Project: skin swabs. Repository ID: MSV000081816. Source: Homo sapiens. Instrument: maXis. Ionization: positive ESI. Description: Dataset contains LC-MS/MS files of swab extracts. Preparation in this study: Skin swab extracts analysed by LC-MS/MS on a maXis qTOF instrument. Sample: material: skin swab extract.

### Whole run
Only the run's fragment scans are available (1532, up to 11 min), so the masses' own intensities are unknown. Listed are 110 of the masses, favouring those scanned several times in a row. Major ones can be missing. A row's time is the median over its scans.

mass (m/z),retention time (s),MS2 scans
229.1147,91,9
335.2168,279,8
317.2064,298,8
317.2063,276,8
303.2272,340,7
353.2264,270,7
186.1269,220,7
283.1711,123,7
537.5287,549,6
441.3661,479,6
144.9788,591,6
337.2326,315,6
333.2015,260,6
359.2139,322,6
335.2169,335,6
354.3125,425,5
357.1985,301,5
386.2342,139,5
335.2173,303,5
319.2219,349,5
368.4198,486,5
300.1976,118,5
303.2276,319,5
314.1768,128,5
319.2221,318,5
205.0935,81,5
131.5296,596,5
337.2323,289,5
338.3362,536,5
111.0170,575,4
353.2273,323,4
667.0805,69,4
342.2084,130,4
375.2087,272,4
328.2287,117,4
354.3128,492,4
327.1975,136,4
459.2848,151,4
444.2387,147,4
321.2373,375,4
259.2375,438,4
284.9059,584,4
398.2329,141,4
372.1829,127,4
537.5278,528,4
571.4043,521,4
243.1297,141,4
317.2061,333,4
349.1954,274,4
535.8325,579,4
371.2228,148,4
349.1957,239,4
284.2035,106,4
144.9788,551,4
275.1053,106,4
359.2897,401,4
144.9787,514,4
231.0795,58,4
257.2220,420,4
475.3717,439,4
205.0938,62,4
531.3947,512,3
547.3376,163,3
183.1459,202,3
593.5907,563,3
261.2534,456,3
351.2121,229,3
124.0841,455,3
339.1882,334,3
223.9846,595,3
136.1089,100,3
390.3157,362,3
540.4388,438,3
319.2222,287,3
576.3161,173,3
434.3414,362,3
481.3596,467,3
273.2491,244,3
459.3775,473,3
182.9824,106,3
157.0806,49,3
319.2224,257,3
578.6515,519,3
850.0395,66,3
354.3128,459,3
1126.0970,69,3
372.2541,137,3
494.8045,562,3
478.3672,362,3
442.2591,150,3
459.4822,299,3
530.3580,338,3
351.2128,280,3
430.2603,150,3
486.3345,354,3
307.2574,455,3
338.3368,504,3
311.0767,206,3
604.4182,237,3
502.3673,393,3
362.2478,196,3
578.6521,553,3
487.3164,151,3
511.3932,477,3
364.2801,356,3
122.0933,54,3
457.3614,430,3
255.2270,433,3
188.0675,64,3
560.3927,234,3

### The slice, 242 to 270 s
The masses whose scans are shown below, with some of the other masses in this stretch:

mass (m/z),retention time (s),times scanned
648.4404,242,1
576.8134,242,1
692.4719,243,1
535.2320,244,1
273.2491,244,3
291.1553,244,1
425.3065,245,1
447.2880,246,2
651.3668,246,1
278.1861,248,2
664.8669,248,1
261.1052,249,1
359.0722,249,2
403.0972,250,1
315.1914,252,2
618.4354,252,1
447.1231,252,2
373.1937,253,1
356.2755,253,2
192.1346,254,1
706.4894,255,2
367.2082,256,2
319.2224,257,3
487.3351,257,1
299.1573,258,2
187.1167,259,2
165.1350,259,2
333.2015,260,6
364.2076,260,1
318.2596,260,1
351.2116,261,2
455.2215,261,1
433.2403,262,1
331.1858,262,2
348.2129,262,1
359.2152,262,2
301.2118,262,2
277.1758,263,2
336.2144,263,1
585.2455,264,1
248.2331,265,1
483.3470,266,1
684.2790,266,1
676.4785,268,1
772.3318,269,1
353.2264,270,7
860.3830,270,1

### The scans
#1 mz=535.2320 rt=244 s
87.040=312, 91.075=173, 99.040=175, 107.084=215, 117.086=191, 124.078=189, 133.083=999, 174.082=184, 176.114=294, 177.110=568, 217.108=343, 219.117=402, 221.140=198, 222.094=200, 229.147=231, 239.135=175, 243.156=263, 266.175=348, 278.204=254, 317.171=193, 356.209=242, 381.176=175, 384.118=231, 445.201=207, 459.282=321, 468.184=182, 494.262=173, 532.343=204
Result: Fragments with one fitting formula: 91.075 C4H11O2+.

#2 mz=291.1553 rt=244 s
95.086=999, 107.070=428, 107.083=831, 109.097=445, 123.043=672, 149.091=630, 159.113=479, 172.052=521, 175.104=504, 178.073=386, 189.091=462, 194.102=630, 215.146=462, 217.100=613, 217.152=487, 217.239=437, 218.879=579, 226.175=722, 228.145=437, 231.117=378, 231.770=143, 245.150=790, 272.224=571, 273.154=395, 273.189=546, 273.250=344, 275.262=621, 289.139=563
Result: Ion formula probably C17H23O4+. This scan alone may not settle the call. Some main peaks are unassigned, so the spectrum may be mixed.

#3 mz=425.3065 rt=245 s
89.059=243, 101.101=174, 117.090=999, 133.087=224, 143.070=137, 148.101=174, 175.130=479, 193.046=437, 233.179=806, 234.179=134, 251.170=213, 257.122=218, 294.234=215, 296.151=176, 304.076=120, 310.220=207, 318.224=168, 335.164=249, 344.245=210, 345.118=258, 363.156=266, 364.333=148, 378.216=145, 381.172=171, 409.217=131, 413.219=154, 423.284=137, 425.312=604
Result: Ion formula probably C21H45O8+. This spectrum alone may not be enough to confirm it. Some main peaks are unassigned, so the spectrum may be mixed.

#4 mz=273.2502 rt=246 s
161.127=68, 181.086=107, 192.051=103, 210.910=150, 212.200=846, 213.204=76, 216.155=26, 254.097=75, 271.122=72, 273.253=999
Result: Ion formula probably C15H33N2O2+. This scan alone may not settle the call.
Assigned peaks:
161.127: C7H17N2O2+
212.200: C13H26NO+ (loss of C2H7NO)
273.253: precursor

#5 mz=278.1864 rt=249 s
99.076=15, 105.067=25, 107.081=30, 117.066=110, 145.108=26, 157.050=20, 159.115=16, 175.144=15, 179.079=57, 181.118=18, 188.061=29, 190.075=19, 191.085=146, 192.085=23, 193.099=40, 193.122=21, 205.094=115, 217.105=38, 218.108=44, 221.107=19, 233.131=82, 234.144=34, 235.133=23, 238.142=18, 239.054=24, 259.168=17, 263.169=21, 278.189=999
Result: Ion formula probably C15H24N3O2+.

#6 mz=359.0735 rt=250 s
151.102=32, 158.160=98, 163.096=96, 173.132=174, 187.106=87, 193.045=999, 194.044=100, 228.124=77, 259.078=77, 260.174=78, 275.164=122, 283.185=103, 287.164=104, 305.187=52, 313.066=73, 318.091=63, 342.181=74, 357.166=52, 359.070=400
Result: Ion formula probably C18H15O8+. This scan alone may not settle the call. Some main peaks are unassigned, so the spectrum may be mixed.

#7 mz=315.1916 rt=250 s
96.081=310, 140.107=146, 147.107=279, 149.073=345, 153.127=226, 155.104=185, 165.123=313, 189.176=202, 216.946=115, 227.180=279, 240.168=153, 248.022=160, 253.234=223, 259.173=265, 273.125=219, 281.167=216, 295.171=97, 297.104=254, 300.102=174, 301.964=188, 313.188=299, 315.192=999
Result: Ion formula probably C20H27O3+. This scan alone may not settle the call. Some main peaks are unassigned, so the spectrum may be mixed.

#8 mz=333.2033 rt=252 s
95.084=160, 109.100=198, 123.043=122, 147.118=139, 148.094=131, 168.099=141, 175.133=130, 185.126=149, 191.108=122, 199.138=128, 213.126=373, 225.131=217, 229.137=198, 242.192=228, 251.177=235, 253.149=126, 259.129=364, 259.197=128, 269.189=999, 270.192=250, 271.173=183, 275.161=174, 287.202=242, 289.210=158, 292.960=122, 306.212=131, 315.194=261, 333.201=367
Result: Ion formula probably C20H29O4+.

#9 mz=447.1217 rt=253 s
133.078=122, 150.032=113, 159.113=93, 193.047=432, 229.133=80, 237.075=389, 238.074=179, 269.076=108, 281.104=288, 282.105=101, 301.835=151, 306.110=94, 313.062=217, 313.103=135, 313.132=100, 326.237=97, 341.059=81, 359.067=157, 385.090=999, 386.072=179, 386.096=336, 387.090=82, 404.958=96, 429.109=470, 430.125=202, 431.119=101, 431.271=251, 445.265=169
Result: Mass differences fit H2O to 429.109. Candidate ion formulas, none certain: C17H23N2O12+, score 0.20.

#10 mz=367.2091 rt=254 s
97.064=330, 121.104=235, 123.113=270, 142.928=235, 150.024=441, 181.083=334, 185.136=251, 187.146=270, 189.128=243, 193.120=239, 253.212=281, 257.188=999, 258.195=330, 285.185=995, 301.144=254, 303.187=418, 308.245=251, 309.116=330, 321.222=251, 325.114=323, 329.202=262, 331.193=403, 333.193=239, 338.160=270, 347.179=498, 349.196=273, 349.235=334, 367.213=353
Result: Ion formula probably C20H31O6+. This scan alone may not settle the call. Some main peaks are unassigned, so the spectrum may be mixed.

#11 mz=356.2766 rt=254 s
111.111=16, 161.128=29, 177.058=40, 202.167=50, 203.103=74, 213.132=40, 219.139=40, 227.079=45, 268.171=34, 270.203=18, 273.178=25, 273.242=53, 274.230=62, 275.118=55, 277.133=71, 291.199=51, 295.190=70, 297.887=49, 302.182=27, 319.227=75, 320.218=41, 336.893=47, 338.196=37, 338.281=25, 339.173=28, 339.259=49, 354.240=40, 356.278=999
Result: Ion formula probably C20H38NO4+. This scan alone may not settle the call.

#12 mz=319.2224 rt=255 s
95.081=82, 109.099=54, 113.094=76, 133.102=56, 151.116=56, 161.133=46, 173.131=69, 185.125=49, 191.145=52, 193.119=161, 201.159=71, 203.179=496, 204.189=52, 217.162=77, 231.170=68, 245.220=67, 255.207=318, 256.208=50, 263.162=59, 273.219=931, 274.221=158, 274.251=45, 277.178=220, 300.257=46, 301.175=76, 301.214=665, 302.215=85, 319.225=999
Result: C20H31O3+; most likely C20H30O3 as [M+H]+. No structure assigned. This scan alone may not settle the call.
Possible structures for C20H30O3 [M+H]+ (probability):
Isosteviol, CC12CCC3C(CCC4C(C)(C(=O)O)CCCC34C)(CC1=O)C2 (21%)
other (79%)
Assigned peaks:
113.094: C7H13O+
133.102: C10H13+
161.133: C12H17+
173.131: C13H17+
203.179: C15H23+
263.162: C16H23O3+ (loss of C4H8)
273.219: C19H29O+ (loss of CH2O2)
277.178: C17H25O3+ (loss of C3H6)
301.214: C20H29O2+ (loss of H2O)
319.225: precursor

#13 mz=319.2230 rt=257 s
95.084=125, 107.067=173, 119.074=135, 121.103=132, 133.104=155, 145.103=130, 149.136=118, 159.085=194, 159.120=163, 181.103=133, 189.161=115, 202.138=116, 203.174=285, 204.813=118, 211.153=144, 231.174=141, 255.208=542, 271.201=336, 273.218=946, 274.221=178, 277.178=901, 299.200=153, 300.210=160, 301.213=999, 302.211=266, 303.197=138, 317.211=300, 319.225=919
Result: Ion formula C20H31O3+; adduct and structure open. This scan alone may not settle the call.
Possible structures for C20H30O3 [M+H]+ (probability):
Isosteviol, CC12CCC3C(CCC4C(C)(C(=O)O)CCCC34C)(CC1=O)C2 (22%)
Steviol, C=C1CC23CCC4C(C)(C(=O)O)CCCC4(C)C2CCC1(O)C3 (3%)
other (75%)
Assigned peaks:
95.084: C7H11+
145.103: C11H13+
231.174: C16H23O+ (loss of C4H8O2)
255.208: C19H27+ (loss of CH2O2 + H2O)
273.218: C19H29O+ (loss of CH2O2)
277.178: C17H25O3+ (loss of C3H6)
301.213: C20H29O2+ (loss of H2O)
303.197: C19H27O3+ (loss of CH4)
319.225: precursor

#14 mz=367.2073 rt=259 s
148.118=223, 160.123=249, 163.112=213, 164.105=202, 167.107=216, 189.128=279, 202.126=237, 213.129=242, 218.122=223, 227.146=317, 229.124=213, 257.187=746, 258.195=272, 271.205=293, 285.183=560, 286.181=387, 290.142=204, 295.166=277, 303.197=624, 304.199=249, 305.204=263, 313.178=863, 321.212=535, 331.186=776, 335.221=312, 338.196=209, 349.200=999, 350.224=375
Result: Ion formula probably C20H31O6+. This scan alone may not settle the call.
Assigned peaks:
163.112: C11H15O+
167.107: C10H15O2+
189.128: C13H17O+
257.187: C18H25O+
271.205: C19H27O+ (loss of CH4O5)
285.183: C19H25O2+
295.166: C20H23O2+
303.197: C19H27O3+ (loss of CH2O2 + H2O)
313.178: C20H25O3+ (loss of 3 H2O)
349.200: C20H29O5+ (loss of H2O)

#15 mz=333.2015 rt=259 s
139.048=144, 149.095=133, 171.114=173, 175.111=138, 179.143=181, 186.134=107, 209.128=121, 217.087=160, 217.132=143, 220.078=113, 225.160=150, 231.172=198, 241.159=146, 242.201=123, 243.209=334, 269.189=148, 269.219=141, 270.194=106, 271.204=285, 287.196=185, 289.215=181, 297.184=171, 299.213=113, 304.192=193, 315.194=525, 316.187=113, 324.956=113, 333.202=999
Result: Ion formula probably C20H29O4+. This scan alone may not settle the call.
Possible structures for C20H28O4 [M+H]+ (probability):
Marrubiin, CC1CC2OC(=O)C3(C)CCCC(C)(C23)C1(O)CCc1ccoc1 (19%)
C=C1CC23CCC4OC(C)(C)C(=O)CCC4(C)C2CC1C(O)C3=O (3%)
other (78%)
Assigned peaks:
149.095: C10H13O+
175.111: C12H15O+
179.143: C12H19O+
217.087: C13H13O3+
231.172: C16H23O+
241.159: C17H21O+ (loss of C3H8O3)
243.209: C18H27+ (loss of C2H2O4)
269.189: C19H25O+ (loss of CH2O2 + H2O)
271.204: C19H27O+ (loss of CH2O3)
289.215: C19H29O2+ (loss of CO2)
297.184: C20H25O2+ (loss of 2 H2O)
315.194: C20H27O3+ (loss of H2O)
333.202: precursor

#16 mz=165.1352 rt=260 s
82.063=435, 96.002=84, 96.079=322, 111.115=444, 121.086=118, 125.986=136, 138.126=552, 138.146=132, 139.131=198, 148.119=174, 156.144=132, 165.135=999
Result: Mass differences fit HCN to 138.126. Fragments with one fitting formula: 111.115 C8H15+.

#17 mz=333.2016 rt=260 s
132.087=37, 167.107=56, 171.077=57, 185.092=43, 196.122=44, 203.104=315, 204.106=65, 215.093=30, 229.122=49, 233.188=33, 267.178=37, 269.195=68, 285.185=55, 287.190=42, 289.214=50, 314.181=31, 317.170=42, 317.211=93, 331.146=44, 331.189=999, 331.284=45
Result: Ion formula C20H29O4+; adduct and structure open. This scan alone may not settle the call.

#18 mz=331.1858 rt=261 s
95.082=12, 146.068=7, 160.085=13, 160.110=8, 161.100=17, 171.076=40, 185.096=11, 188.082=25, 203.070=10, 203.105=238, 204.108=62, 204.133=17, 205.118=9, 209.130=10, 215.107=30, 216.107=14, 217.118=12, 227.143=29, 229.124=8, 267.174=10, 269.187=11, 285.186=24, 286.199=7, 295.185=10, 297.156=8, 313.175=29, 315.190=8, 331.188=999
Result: C20H27O4+; most likely C20H26O4 as [M+H]+. No structure assigned. This scan alone may not settle the call.
Assigned peaks:
185.096: C13H13O+
203.070: C12H11O3+
203.105: C13H15O2+
209.130: C16H17+
215.107: C14H15O2+
227.143: C16H19O+
267.174: C19H23O+ (loss of CH2O2 + H2O)
269.187: C19H25O+ (loss of CH2O3)
285.186: C19H25O2+ (loss of CH2O2)
331.188: precursor

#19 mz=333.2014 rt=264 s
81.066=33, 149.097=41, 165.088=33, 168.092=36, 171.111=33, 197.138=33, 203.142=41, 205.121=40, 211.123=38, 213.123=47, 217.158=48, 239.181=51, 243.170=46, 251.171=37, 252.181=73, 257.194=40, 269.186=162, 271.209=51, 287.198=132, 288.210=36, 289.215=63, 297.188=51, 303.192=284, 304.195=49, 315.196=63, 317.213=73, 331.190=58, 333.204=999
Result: Ion formula probably C20H29O4+. This scan alone may not settle the call.
Assigned peaks:
149.097: C10H13O+
203.142: C14H19O+
205.121: C13H17O2+
217.158: C15H21O+
239.181: C18H23+ (loss of C2H6O4)
269.186: C19H25O+ (loss of CH2O2 + H2O)
287.198: C19H27O2+ (loss of CH2O2)
289.215: C19H29O2+ (loss of CO2)
303.192: C19H27O3+ (loss of CH2O)
315.196: C20H27O3+ (loss of H2O)
333.204: precursor

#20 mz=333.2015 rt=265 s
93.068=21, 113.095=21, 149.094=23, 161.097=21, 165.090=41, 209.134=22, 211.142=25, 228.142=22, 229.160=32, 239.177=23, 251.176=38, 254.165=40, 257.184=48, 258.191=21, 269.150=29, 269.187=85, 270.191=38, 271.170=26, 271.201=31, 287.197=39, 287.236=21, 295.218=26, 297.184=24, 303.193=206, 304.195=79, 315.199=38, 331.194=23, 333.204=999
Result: Ion formula C20H29O4+; adduct and structure open. This scan alone may not settle the call.
Possible structures for C20H28O4 [M+H]+ (probability):
Marrubiin, CC1CC2OC(=O)C3(C)CCCC(C)(C23)C1(O)CCc1ccoc1 (20%)
other (80%)
Assigned peaks:
113.095: C7H13O+
149.094: C10H13O+
161.097: C11H13O+
165.090: C10H13O2+
229.160: C16H21O+
239.177: C18H23+ (loss of C2H6O4)
251.176: C19H23+
269.150: C18H21O2+
269.187: C19H25O+ (loss of CH2O2 + H2O)
271.170: C18H23O2+ (loss of C2H6O2)
287.197: C19H27O2+ (loss of CH2O2)
297.184: C20H25O2+ (loss of 2 H2O)
303.193: C19H27O3+ (loss of CH2O)
333.204: precursor

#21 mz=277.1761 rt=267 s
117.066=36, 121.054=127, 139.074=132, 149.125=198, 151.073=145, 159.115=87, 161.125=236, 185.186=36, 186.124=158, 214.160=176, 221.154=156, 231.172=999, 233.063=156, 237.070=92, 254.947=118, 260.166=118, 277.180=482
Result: Ion formula probably C17H25O3+. This scan alone may not settle the call.
Possible structures for C17H24O3 [M+H]+ (probability):
13-Keto-8(14)-Podocarpen-18-oic acid, CC1(C(=O)O)CCCC2(C)C3CCC(=O)C=C3CCC12 (10%)
17-oxatricyclo[9.4.3.01,11]octadec-13-ene-16,18-dione, O=C1OC(=O)C23CC=CCC12CCCCCCCCC3 (3%)
other (87%)
Assigned peaks:
139.074: C8H11O2+
159.115: C12H15+
221.154: C14H21O2+ (loss of C3H4O)
231.172: C16H23O+ (loss of CH2O2)
277.180: precursor

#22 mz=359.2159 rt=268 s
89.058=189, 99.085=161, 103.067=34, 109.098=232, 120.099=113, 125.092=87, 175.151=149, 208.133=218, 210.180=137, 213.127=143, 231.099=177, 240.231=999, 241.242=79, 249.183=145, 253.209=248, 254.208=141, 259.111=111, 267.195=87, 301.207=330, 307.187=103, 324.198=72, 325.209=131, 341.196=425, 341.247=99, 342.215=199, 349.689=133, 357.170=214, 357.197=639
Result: Ion formula probably C20H32NaO4+. Another ion of the same compound would help confirm this. Some main peaks are unassigned, so the spectrum may be mixed.

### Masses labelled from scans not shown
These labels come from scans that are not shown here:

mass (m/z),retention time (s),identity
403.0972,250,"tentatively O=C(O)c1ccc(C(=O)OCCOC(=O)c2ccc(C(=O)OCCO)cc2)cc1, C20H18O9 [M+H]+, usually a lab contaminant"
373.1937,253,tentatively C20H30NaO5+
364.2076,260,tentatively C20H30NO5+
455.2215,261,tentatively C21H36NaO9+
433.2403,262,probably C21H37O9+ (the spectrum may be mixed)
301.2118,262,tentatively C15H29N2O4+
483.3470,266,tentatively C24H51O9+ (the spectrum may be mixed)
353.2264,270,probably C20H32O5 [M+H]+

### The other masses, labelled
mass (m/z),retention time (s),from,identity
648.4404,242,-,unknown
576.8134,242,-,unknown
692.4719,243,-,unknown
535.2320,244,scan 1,unknown
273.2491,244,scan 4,tentatively C15H33N2O2+
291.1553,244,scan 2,tentatively C17H23O4+ (the spectrum may be mixed)
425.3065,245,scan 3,tentatively C21H45O8+ (the spectrum may be mixed)
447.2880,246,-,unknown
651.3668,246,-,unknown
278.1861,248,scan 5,tentatively C15H24N3O2+
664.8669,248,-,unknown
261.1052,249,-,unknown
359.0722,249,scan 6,tentatively C18H15O8+ (the spectrum may be mixed)
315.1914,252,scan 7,tentatively C20H27O3+ (the spectrum may be mixed)
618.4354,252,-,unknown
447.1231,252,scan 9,unknown
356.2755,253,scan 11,tentatively C20H38NO4+
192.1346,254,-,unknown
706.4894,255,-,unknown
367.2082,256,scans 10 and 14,tentatively C20H31O6+ (the spectrum may be mixed)
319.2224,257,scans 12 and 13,probably C20H30O3 [M+H]+
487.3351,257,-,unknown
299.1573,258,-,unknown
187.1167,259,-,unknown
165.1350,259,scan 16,unknown
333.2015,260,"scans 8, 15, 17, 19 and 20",tentatively C20H29O4+
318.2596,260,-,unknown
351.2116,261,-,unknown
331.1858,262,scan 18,probably C20H26O4 [M+H]+
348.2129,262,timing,probably [M+NH4]+ of the molecule that gives 331.1858 (C20H26O4)
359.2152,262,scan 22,tentatively C20H32NaO4+ (the spectrum may be mixed)
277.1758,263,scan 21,tentatively C17H25O3+
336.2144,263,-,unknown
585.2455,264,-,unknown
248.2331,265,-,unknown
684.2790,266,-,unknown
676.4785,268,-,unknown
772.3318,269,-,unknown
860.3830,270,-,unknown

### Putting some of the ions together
- At 262 s, 2 masses probably come from one molecule, C20H26O4: 331.1858 [M+H]+ and 348.2129 [M+NH4]+.